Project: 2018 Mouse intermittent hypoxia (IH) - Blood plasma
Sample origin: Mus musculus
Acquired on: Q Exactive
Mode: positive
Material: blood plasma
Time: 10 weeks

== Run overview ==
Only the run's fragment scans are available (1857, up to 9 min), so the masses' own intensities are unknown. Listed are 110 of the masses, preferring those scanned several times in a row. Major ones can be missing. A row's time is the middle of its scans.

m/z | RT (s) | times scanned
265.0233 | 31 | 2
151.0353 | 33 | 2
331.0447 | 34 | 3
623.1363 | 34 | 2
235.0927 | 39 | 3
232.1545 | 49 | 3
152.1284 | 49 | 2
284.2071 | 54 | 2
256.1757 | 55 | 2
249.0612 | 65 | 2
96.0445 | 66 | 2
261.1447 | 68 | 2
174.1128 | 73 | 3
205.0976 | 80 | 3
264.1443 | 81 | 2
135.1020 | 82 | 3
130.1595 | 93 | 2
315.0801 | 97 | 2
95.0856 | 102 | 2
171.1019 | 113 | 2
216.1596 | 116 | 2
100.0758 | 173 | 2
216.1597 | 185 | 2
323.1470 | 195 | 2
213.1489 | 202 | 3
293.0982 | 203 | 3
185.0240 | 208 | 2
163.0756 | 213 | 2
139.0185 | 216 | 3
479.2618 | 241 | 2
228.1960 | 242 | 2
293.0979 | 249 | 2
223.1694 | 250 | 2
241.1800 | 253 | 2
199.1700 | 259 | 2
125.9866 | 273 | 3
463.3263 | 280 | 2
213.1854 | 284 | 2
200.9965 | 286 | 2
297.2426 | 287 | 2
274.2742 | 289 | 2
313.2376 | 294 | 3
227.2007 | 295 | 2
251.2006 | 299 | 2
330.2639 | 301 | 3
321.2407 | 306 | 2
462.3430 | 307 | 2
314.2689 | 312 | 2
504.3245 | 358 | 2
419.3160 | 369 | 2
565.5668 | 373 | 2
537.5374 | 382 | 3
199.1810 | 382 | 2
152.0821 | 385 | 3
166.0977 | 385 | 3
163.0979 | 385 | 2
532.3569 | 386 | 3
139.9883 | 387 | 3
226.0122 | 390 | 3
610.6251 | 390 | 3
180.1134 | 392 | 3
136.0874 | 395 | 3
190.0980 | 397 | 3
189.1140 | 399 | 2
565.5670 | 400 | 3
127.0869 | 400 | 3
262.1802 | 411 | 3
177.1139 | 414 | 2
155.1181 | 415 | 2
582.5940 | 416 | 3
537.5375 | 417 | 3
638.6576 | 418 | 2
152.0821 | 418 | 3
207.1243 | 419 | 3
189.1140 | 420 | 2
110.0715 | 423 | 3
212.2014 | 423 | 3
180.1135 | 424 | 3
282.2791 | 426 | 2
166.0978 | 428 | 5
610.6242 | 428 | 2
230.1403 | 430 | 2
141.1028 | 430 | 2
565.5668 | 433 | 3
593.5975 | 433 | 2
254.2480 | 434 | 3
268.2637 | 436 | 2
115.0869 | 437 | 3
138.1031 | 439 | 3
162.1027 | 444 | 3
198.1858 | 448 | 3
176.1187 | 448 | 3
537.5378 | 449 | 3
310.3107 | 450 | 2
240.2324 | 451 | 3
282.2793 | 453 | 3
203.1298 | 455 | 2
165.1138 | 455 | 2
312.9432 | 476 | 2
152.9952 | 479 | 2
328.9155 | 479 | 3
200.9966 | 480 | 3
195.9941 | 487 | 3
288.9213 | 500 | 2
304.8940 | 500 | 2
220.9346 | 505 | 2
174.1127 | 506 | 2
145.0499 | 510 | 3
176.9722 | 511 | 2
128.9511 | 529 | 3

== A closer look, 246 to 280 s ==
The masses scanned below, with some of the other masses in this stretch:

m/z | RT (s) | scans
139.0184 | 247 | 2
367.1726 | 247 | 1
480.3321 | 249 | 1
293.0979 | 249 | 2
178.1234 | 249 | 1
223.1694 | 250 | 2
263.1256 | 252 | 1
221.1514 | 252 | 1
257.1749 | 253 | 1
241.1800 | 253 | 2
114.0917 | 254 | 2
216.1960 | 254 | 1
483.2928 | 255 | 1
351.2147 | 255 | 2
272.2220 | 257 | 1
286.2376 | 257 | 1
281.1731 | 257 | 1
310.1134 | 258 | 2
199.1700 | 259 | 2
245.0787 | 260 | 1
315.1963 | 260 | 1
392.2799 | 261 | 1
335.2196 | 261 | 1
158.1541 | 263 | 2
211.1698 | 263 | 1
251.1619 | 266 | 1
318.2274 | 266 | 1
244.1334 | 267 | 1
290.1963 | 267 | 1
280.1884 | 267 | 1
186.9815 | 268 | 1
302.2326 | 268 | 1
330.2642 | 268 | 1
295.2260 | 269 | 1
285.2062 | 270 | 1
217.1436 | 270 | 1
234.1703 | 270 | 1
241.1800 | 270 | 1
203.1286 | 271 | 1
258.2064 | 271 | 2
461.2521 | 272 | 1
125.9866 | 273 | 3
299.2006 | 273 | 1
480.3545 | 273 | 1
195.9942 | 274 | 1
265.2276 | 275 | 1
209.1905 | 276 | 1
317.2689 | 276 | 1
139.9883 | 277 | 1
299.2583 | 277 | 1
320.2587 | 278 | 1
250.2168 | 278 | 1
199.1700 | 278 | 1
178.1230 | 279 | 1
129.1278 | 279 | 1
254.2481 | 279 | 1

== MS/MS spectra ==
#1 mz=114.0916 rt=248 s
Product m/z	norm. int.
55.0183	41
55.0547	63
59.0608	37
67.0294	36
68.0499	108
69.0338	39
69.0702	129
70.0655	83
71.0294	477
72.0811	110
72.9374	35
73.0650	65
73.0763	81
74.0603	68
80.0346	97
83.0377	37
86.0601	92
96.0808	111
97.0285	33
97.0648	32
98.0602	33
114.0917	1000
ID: Ion C6H12NO+, likely [M+H]+ of C6H11NO; structure open. (p = 0.75).
Peaks:
- 55.0183 = C3H3O+ (loss of C3H9N)
- 55.0547 = C4H7+ (loss of C2H5NO)
- 68.0499 = C4H6N+ (loss of C2H6O)
- 69.0338 = C4H5O+ (loss of C2H7N)
- 69.0702 = C5H9+ (loss of CH3NO)
- 70.0655 = C4H8N+ (loss of C2H4O)
- 72.0811 = C4H10N+ (loss of C2H2O)
- 73.0650 = C4H9O+ (loss of C2H3N)
- 74.0603 = C3H8NO+ (loss of C3H4)
- 86.0601 = C4H8NO+ (loss of C2H4)
- 96.0808 = C6H10N+ (loss of H2O)
- 97.0648 = C6H9O+ (loss of NH3)
- 98.0602 = C5H8NO+ (loss of CH4)
- 114.0917 = C6H12NO+ (precursor)

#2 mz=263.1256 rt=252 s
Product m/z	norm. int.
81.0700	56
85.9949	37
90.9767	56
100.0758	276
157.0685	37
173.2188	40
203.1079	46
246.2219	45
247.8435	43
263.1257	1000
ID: Composition C13H20NaO4+; not identified further. This ion alone may not settle the call.

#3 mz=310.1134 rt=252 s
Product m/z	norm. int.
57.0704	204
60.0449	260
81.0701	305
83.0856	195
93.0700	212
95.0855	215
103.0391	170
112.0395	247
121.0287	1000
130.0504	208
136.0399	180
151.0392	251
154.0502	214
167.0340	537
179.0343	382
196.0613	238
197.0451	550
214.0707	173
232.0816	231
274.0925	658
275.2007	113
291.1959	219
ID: Tentatively N-acetylneuraminate, CC(=O)NC1C(O)CC(O)(C(=O)O)OC1C(O)C(O)CO or a related isomer (C11H19NO9, [M+H]+). (p = 0.65).
Peaks:
- 57.0704 = C4H9+
- 60.0449 = C2H6NO+
- 81.0701 = C6H9+
- 83.0856 = C6H11+
- 93.0700 = C7H9+
- 95.0855 = C7H11+
- 103.0391 = C4H7O3+
- 112.0395 = C5H6NO2+
- 121.0287 = C7H5O2+
- 130.0504 = C5H8NO3+
- 136.0399 = C7H6NO2+
- 151.0392 = C8H7O3+
- 154.0502 = C7H8NO3+
- 167.0340 = C8H7O4+
- 179.0343 = C9H7O4+
- 196.0613 = C9H10NO4+
- 197.0451 = C9H9O5+
- 214.0707 = C9H12NO5+
- 232.0816 = C9H14NO6+ (loss of C2H6O3)
- 274.0925 = C11H16NO7+ (loss of 2 H2O)
Ranked candidates for C11H19NO9 [M+H]+:
- N-acetylneuraminate, CC(=O)NC1C(O)CC(O)(C(=O)O)OC1C(O)C(O)CO 0.39
- Aceneuramic acid, CC(=O)NC(C(O)CC(=O)C(=O)O)C(O)C(O)C(O)CO 0.21
- CC(=O)NC1C(O)CC(O)(C(=O)O)OC(CO)C(O)C1O 0.06
- CC(=O)NC(C(O)C(O)CO)C1OC(O)(C(=O)O)CC1O 0.05
- CC(=O)NC1C(O)CC(O)(C(=O)O)OC(C(O)CO)C1O 0.05
- other 0.24

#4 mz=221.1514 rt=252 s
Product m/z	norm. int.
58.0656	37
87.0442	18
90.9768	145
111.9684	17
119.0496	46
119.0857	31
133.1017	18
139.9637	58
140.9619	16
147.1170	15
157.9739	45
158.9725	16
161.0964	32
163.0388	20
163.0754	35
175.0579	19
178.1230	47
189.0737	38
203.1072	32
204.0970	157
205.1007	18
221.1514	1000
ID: Best ion formula, uncertain: C12H22NaO2+.

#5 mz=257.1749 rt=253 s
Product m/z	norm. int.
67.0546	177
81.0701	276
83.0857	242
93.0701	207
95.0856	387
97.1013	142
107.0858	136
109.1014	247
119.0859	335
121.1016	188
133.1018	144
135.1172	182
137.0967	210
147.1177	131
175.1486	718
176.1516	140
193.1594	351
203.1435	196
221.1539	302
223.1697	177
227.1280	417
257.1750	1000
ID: A weak lead: FA 14:2;O2, C14H24O4, [M+H]+. (p = 0.64).
Peaks:
- 67.0546 = C5H7+
- 81.0701 = C6H9+
- 83.0857 = C6H11+
- 93.0701 = C7H9+
- 95.0856 = C7H11+
- 97.1013 = C7H13+
- 107.0858 = C8H11+
- 109.1014 = C8H13+
- 119.0859 = C9H11+
- 121.1016 = C9H13+
- 133.1018 = C10H13+
- 135.1172 = C10H15+
- 137.0967 = C9H13O+
- 147.1177 = C11H15+
- 175.1486 = C13H19+
- 193.1594 = C13H21O+ (loss of CH2O2 + H2O)
- 203.1435 = C14H19O+ (loss of 3 H2O)
- 221.1539 = C14H21O2+ (loss of 2 H2O)
- 227.1280 = C12H19O4+ (loss of C2H6)
- 257.1750 = C14H25O4+ (precursor)

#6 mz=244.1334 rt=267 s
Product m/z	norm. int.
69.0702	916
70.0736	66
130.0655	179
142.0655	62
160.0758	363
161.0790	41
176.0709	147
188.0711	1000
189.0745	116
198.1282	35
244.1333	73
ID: Ion C15H18NO2+, likely [M+H]+ of C15H17NO2; structure open. (p = 0.99).
Peaks:
- 69.0702 = C5H9+
- 130.0655 = C9H8N+
- 142.0655 = C10H8N+
- 160.0758 = C10H10NO+ (loss of C5H8O)
- 176.0709 = C10H10NO2+ (loss of C5H8)
- 188.0711 = C11H10NO2+ (loss of C4H8)
- 244.1333 = C15H18NO2+ (precursor)
Ranked candidates for C15H17NO2 [M+H]+:
- Monaprenylindole A, CC(C)=CCc1ccc2c(CC(=O)O)c[nH]c2c1 0.10
- CC(C)=CCOC(=O)Cc1c[nH]c2ccccc12 (in silico) 0.06
- other 0.84

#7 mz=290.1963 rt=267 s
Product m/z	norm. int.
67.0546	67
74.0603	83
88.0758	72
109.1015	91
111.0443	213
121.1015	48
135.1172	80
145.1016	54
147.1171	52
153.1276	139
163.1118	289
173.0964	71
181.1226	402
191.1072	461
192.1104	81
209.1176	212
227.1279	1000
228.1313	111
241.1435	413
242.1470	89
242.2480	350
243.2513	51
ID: Composition C14H28NO5+; not identified further. (p = 1.00).
Peaks:
- 67.0546 = C5H7+
- 109.1015 = C8H13+
- 111.0443 = C6H7O2+
- 121.1015 = C9H13+
- 135.1172 = C10H15+
- 145.1016 = C11H13+
- 147.1171 = C11H15+
- 153.1276 = C10H17O+
- 163.1118 = C11H15O+
- 173.0964 = C12H13O+
- 181.1226 = C11H17O2+
- 191.1072 = C12H15O2+
- 209.1176 = C12H17O3+
- 227.1279 = C12H19O4+
- 241.1435 = C13H21O4+

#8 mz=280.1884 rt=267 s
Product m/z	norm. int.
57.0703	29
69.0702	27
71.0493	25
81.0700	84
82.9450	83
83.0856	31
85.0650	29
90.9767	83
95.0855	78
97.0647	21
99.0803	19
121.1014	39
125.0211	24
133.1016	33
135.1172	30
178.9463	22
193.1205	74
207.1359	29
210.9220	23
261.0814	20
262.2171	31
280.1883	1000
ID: Composition C14H27NNaO3+; not identified further. This ion alone may not settle the call. (p = 0.98).
Peaks:
- 57.0703 = C4H9+
- 69.0702 = C5H9+
- 71.0493 = C4H7O+
- 81.0700 = C6H9+
- 83.0856 = C6H11+
- 85.0650 = C5H9O+
- 95.0855 = C7H11+
- 97.0647 = C6H9O+
- 99.0803 = C6H11O+
- 121.1014 = C9H13+
- 125.0211 = C4H6NaO3+
- 133.1016 = C10H13+
- 135.1172 = C10H15+
- 193.1205 = C10H18NaO2+ (loss of C4H9NO)
- 207.1359 = C11H20NaO2+ (loss of C3H7NO)
- 280.1883 = C14H27NNaO3+ (precursor)

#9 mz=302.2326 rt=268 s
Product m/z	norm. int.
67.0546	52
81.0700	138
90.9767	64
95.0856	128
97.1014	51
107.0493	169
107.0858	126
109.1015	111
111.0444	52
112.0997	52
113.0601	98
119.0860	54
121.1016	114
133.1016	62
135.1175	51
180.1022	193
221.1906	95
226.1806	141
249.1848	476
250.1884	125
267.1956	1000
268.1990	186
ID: Ion C16H32NO4+, likely [M+NH4]+ of C16H28O4; structure open. (p = 0.96).
Peaks:
- 67.0546 = C5H7+
- 81.0700 = C6H9+
- 95.0856 = C7H11+
- 97.1014 = C7H13+
- 107.0493 = C7H7O+
- 107.0858 = C8H11+
- 109.1015 = C8H13+
- 111.0444 = C6H7O2+
- 113.0601 = C6H9O2+
- 119.0860 = C9H11+
- 121.1016 = C9H13+
- 133.1016 = C10H13+
- 135.1175 = C10H15+
- 221.1906 = C15H25O+
- 226.1806 = C13H24NO2+ (loss of C3H8O2)
- 249.1848 = C16H25O2+ (loss of 2 H2O + NH3)
- 267.1956 = C16H27O3+ (loss of H2O + NH3)

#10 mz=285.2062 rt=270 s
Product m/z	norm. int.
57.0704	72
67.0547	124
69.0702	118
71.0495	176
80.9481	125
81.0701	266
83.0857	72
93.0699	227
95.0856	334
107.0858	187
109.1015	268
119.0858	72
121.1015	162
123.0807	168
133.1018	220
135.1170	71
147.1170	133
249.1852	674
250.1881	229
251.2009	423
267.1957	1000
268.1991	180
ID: Elutes with scan 9, and the two masses fit one molecule, C16H28O4, as [M+NH4]+ there and [M+H]+ here. So this ion is probably C16H29O4+.
Peaks:
- 57.0704 = C4H9+
- 67.0547 = C5H7+
- 69.0702 = C5H9+
- 71.0495 = C4H7O+
- 81.0701 = C6H9+
- 83.0857 = C6H11+
- 93.0699 = C7H9+
- 95.0856 = C7H11+
- 107.0858 = C8H11+
- 109.1015 = C8H13+
- 119.0858 = C9H11+
- 121.1015 = C9H13+
- 123.0807 = C8H11O+
- 133.1018 = C10H13+
- 135.1170 = C10H15+
- 147.1170 = C11H15+
- 249.1852 = C16H25O2+ (loss of 2 H2O)
- 267.1957 = C16H27O3+ (loss of H2O)

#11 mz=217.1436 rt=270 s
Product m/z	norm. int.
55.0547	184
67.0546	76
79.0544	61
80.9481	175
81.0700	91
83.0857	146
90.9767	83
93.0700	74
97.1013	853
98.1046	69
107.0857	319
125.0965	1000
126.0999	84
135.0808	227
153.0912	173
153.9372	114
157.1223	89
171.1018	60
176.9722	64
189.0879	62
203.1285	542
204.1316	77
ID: Tentatively Dimethyl azelate, COC(=O)CCCCCCCC(=O)OC (C11H20O4, [M+H]+). (p = 0.69).
Peaks:
- 55.0547 = C4H7+
- 67.0546 = C5H7+
- 79.0544 = C6H7+
- 81.0700 = C6H9+
- 83.0857 = C6H11+
- 93.0700 = C7H9+
- 97.1013 = C7H13+
- 107.0857 = C8H11+
- 125.0965 = C8H13O+ (loss of C3H8O3)
- 135.0808 = C9H11O+
- 153.0912 = C9H13O2+
- 157.1223 = C9H17O2+ (loss of C2H4O2)
- 171.1018 = C9H15O3+ (loss of C2H6O)
- 203.1285 = C10H19O4+ (loss of CH2)
Ranked candidates for C11H20O4 [M+H]+:
- Dimethyl azelate, COC(=O)CCCCCCCC(=O)OC 0.69
- 10-Methoxy-10-oxodecanoic acid, COC(=O)CCCCCCCCC(=O)O 0.04
- other 0.27

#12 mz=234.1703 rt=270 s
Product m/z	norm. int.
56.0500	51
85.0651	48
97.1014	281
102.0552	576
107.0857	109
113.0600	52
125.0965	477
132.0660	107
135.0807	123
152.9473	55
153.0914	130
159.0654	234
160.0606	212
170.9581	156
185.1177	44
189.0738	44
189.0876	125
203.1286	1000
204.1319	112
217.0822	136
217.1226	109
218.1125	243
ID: Appears at about the same time as scan 11, and the two masses fit one molecule, C11H20O4, as [M+H]+ there and [M+NH4]+ here. That would make the ion C11H24NO4+.
Peaks:
- 85.0651 = C5H9O+
- 97.1014 = C7H13+
- 107.0857 = C8H11+
- 113.0600 = C6H9O2+
- 125.0965 = C8H13O+
- 135.0807 = C9H11O+
- 153.0914 = C9H13O2+
- 185.1177 = C10H17O3+
- 203.1286 = C10H19O4+ (loss of CH5N)

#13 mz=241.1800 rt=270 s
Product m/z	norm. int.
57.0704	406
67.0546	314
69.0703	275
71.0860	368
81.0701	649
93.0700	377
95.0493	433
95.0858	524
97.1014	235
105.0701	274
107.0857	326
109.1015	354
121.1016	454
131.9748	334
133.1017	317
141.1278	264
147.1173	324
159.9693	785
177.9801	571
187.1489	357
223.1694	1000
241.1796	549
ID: Composition C14H25O3+; not identified further. (p = 1.00).
Peaks:
- 57.0704 = C4H9+
- 67.0546 = C5H7+
- 69.0703 = C5H9+
- 71.0860 = C5H11+
- 81.0701 = C6H9+
- 93.0700 = C7H9+
- 95.0493 = C6H7O+
- 95.0858 = C7H11+
- 97.1014 = C7H13+
- 105.0701 = C8H9+
- 107.0857 = C8H11+
- 109.1015 = C8H13+
- 121.1016 = C9H13+
- 141.1278 = C9H17O+
- 147.1173 = C11H15+
- 187.1489 = C14H19+ (loss of 3 H2O)
- 223.1694 = C14H23O2+ (loss of H2O)
- 241.1796 = C14H25O3+ (precursor)

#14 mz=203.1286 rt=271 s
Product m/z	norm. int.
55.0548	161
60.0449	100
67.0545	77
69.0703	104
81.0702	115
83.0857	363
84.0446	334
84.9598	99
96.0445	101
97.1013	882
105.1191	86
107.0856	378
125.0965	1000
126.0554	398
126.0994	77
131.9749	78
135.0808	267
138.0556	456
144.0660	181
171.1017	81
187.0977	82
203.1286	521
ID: Composition C10H19O4+; not identified further. May be an in-source fragment. (p = 0.90).
Peaks:
- 55.0548 = C4H7+
- 67.0545 = C5H7+
- 69.0703 = C5H9+
- 81.0702 = C6H9+
- 83.0857 = C6H11+
- 97.1013 = C7H13+
- 107.0856 = C8H11+
- 125.0965 = C8H13O+ (loss of C2H6O3)
- 135.0808 = C9H11O+
- 171.1017 = C9H15O3+ (loss of CH4O)
- 187.0977 = C9H15O4+ (loss of CH4)
- 203.1286 = C10H19O4+ (precursor)

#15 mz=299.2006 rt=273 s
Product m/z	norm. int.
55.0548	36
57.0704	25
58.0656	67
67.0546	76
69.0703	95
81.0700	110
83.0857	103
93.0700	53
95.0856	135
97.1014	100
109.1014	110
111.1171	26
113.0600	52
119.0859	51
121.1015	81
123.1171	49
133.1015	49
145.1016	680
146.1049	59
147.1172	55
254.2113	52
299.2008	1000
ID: Composition C20H27O2+; not identified further. (p = 1.00).
Peaks:
- 55.0548 = C4H7+
- 67.0546 = C5H7+
- 69.0703 = C5H9+
- 81.0700 = C6H9+
- 83.0857 = C6H11+
- 93.0700 = C7H9+
- 95.0856 = C7H11+
- 97.1014 = C7H13+
- 109.1014 = C8H13+
- 113.0600 = C6H9O2+
- 119.0859 = C9H11+
- 121.1015 = C9H13+
- 123.1171 = C9H15+
- 133.1015 = C10H13+
- 145.1016 = C11H13+
- 147.1172 = C11H15+
- 299.2008 = C20H27O2+ (precursor)

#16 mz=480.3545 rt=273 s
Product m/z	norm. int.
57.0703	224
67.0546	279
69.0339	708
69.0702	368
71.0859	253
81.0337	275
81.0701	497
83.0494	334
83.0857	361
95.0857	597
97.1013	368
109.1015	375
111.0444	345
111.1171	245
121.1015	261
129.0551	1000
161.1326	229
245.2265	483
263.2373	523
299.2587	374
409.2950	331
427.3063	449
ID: Ion C24H50NO8+, likely [M+NH4]+ of C24H46O8; structure open. (p = 1.00).
Peaks:
- 57.0703 = C4H9+
- 67.0546 = C5H7+
- 69.0339 = C4H5O+
- 69.0702 = C5H9+
- 71.0859 = C5H11+
- 81.0337 = C5H5O+
- 81.0701 = C6H9+
- 83.0494 = C5H7O+
- 83.0857 = C6H11+
- 95.0857 = C7H11+
- 97.1013 = C7H13+
- 109.1015 = C8H13+
- 111.0444 = C6H7O2+
- 111.1171 = C8H15+
- 121.1015 = C9H13+
- 129.0551 = C6H9O3+
- 161.1326 = C12H17+
- 245.2265 = C18H29+
- 263.2373 = C18H31O+
- 299.2587 = C18H35O3+
- 409.2950 = C24H41O5+
- 427.3063 = C24H43O6+ (loss of 2 H2O + NH3)

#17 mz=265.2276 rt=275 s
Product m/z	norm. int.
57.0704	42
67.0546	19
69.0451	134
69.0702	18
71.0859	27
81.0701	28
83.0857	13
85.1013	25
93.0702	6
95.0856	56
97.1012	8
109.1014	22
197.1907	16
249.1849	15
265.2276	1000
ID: Ion C16H29N2O+, likely [M+H]+ of C16H28N2O; structure open. (p = 0.86).
Peaks:
- 57.0704 = C4H9+
- 67.0546 = C5H7+
- 69.0451 = C3H5N2+
- 69.0702 = C5H9+
- 71.0859 = C5H11+
- 81.0701 = C6H9+
- 83.0857 = C6H11+
- 85.1013 = C6H13+
- 93.0702 = C7H9+
- 95.0856 = C7H11+
- 97.1012 = C7H13+
- 109.1014 = C8H13+
- 197.1907 = C13H25O+ (loss of C3H4N2)
- 265.2276 = C16H29N2O+ (precursor)
Ranked candidates for C16H28N2O [M+H]+:
- CCCCCCCCCCC(=O)CCn1ccnc1 (in silico) 0.09
- 1-imidazol-1-yltridecan-1-one, CCCCCCCCCCCCC(=O)n1ccnc1 0.09
- other 0.82

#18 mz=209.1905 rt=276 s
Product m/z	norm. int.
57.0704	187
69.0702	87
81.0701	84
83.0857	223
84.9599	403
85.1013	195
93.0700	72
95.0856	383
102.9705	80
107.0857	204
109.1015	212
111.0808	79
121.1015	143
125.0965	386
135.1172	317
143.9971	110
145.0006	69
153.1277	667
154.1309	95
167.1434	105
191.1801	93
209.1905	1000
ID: Composition C14H25O+; not identified further. (p = 0.97).
Peaks:
- 57.0704 = C4H9+
- 69.0702 = C5H9+
- 81.0701 = C6H9+
- 83.0857 = C6H11+
- 85.1013 = C6H13+
- 93.0700 = C7H9+
- 95.0856 = C7H11+
- 107.0857 = C8H11+
- 109.1015 = C8H13+
- 111.0808 = C7H11O+ (loss of C7H14)
- 121.1015 = C9H13+ (loss of C5H12O)
- 125.0965 = C8H13O+ (loss of C6H12)
- 135.1172 = C10H15+ (loss of C4H10O)
- 153.1277 = C10H17O+ (loss of C4H8)
- 167.1434 = C11H19O+ (loss of C3H6)
- 191.1801 = C14H23+ (loss of H2O)
- 209.1905 = C14H25O+ (precursor)

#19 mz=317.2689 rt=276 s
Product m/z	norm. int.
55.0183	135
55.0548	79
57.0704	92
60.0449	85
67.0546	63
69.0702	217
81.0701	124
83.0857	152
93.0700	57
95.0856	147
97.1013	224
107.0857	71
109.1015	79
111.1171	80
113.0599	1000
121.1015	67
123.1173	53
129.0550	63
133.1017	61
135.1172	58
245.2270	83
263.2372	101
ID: Ion C18H37O4+, likely [M+H]+ of C18H36O4; structure open. (p = 0.97). Class: Fatty Acyls.
Peaks:
- 55.0183 = C3H3O+
- 55.0548 = C4H7+
- 57.0704 = C4H9+
- 67.0546 = C5H7+
- 69.0702 = C5H9+
- 81.0701 = C6H9+
- 83.0857 = C6H11+
- 93.0700 = C7H9+
- 95.0856 = C7H11+
- 97.1013 = C7H13+
- 107.0857 = C8H11+
- 109.1015 = C8H13+
- 111.1171 = C8H15+
- 113.0599 = C6H9O2+
- 121.1015 = C9H13+
- 123.1173 = C9H15+
- 129.0550 = C6H9O3+
- 133.1017 = C10H13+
- 135.1172 = C10H15+
- 245.2270 = C18H29+
- 263.2372 = C18H31O+ (loss of 3 H2O)

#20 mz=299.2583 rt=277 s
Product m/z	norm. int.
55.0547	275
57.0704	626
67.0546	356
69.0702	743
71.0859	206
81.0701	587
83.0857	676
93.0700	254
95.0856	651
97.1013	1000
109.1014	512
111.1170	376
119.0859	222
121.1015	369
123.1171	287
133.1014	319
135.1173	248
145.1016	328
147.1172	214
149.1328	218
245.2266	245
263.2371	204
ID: Comes out with scan 19, and together they fit one molecule, C18H36O4, as [M+H]+ there and [M+H-H2O]+ here. The ion is then C18H35O3+.
Peaks:
- 55.0547 = C4H7+
- 57.0704 = C4H9+
- 67.0546 = C5H7+
- 69.0702 = C5H9+
- 71.0859 = C5H11+
- 81.0701 = C6H9+
- 83.0857 = C6H11+
- 93.0700 = C7H9+
- 95.0856 = C7H11+
- 97.1013 = C7H13+
- 109.1014 = C8H13+
- 111.1170 = C8H15+
- 119.0859 = C9H11+
- 121.1015 = C9H13+
- 123.1171 = C9H15+
- 133.1014 = C10H13+
- 135.1173 = C10H15+
- 145.1016 = C11H13+
- 147.1172 = C11H15+
- 149.1328 = C11H17+
- 245.2266 = C18H29+ (loss of 3 H2O)
- 263.2371 = C18H31O+ (loss of 2 H2O)

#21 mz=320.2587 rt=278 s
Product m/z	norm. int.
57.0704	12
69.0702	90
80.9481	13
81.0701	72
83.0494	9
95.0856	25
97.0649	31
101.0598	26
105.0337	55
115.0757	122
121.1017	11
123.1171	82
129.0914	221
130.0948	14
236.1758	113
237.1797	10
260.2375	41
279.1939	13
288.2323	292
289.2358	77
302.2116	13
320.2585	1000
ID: Composition C20H34NO2+; not identified further. (p = 0.95).
Peaks:
- 69.0702 = C5H9+
- 81.0701 = C6H9+
- 95.0856 = C7H11+
- 97.0649 = C6H9O+
- 101.0598 = C5H9O2+
- 105.0337 = C7H5O+
- 115.0757 = C6H11O2+
- 123.1171 = C9H15+
- 129.0914 = C7H13O2+
- 260.2375 = C18H30N+ (loss of C2H4O2)
- 288.2323 = C19H30NO+ (loss of CH4O)
- 320.2585 = C20H34NO2+ (precursor)

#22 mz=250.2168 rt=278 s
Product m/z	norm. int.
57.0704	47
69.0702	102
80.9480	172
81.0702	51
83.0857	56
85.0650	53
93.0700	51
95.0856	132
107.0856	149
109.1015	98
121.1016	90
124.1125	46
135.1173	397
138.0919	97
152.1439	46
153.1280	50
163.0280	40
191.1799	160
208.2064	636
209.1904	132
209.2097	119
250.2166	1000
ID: Composition C16H28NO+; not identified further. (p = 0.99).
Peaks:
- 57.0704 = C4H9+
- 69.0702 = C5H9+
- 81.0702 = C6H9+
- 83.0857 = C6H11+
- 85.0650 = C5H9O+
- 93.0700 = C7H9+
- 95.0856 = C7H11+
- 107.0856 = C8H11+
- 109.1015 = C8H13+
- 121.1016 = C9H13+
- 124.1125 = C8H14N+
- 135.1173 = C10H15+
- 138.0919 = C8H12NO+
- 152.1439 = C10H18N+ (loss of C6H10O)
- 153.1280 = C10H17O+ (loss of C6H11N)
- 191.1799 = C14H23+ (loss of C2H5NO)
- 208.2064 = C14H26N+ (loss of C2H2O)
- 209.1904 = C14H25O+ (loss of C2H3N)
- 250.2166 = C16H28NO+ (precursor)

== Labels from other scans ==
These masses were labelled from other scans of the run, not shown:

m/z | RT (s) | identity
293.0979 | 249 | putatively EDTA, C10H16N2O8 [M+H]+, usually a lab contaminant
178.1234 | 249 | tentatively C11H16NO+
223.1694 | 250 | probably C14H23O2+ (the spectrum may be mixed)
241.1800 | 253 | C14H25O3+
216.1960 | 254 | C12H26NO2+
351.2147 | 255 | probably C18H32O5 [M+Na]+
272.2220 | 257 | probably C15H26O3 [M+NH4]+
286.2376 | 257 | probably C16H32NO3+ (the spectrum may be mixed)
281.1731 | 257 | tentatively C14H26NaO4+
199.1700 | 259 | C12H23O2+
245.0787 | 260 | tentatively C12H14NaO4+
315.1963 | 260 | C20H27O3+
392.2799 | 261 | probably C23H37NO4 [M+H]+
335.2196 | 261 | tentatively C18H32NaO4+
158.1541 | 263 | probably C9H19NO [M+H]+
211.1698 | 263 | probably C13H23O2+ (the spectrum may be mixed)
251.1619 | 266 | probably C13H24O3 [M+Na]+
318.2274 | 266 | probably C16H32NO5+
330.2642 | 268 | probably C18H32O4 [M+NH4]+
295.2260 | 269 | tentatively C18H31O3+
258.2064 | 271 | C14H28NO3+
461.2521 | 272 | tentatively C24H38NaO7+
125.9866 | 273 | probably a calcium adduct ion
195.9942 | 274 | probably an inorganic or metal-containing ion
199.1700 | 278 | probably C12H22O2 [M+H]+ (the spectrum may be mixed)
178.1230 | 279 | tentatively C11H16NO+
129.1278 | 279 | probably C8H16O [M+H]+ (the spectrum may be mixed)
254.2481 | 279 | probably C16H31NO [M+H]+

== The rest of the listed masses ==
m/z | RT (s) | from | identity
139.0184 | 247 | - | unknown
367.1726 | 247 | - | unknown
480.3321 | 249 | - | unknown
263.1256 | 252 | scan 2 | probably C13H20NaO4+
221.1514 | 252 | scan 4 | tentatively C12H22NaO2+
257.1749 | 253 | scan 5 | tentatively FA 14:2;O2, C14H24O4 [M+H]+
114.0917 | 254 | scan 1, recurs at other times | probably C6H11NO [M+H]+ (perhaps background, or a peak's tail)
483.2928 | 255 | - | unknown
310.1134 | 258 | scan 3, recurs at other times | tentatively N-acetylneuraminate or an isomer, C11H19NO9 [M+H]+ (perhaps background, or a peak's tail)
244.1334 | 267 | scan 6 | probably C15H17NO2 [M+H]+
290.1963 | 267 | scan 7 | C14H28NO5+
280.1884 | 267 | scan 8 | probably C14H27NNaO3+
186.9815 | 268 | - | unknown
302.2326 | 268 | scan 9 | probably C16H28O4 [M+NH4]+
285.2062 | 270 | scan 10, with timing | probably [M+H]+ of the molecule that gives 302.2326 (C16H28O4)
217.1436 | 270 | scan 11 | tentatively Dimethyl azelate, C11H20O4 [M+H]+
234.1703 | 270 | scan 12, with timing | probably [M+NH4]+ of the molecule that gives 217.1436 (tentatively Dimethyl azelate)
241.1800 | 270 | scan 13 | C14H25O3+
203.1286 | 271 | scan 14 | C10H19O4+
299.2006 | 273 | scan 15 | C20H27O2+
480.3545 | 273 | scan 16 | probably C24H46O8 [M+NH4]+
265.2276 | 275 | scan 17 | probably C16H28N2O [M+H]+
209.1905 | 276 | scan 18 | C14H25O+
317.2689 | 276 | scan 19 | probably C18H36O4 [M+H]+
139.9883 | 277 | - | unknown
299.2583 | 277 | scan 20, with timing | probably [M+H-H2O]+ of the molecule that gives 317.2689 (C18H36O4)
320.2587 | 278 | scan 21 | C20H34NO2+
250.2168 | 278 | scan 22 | C16H28NO+

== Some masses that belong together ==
- At 268 s, 2 masses probably come from one molecule, C16H28O4: 302.2326 [M+NH4]+ and 285.2062 [M+H]+.
- At 270 s, 2 masses probably come from one molecule, tentatively Dimethyl azelate (C11H20O4): 217.1436 [M+H]+ and 234.1703 [M+NH4]+.
- At 276 s, 2 masses probably come from one molecule, C18H36O4: 317.2689 [M+H]+ and 299.2583 [M+H-H2O]+.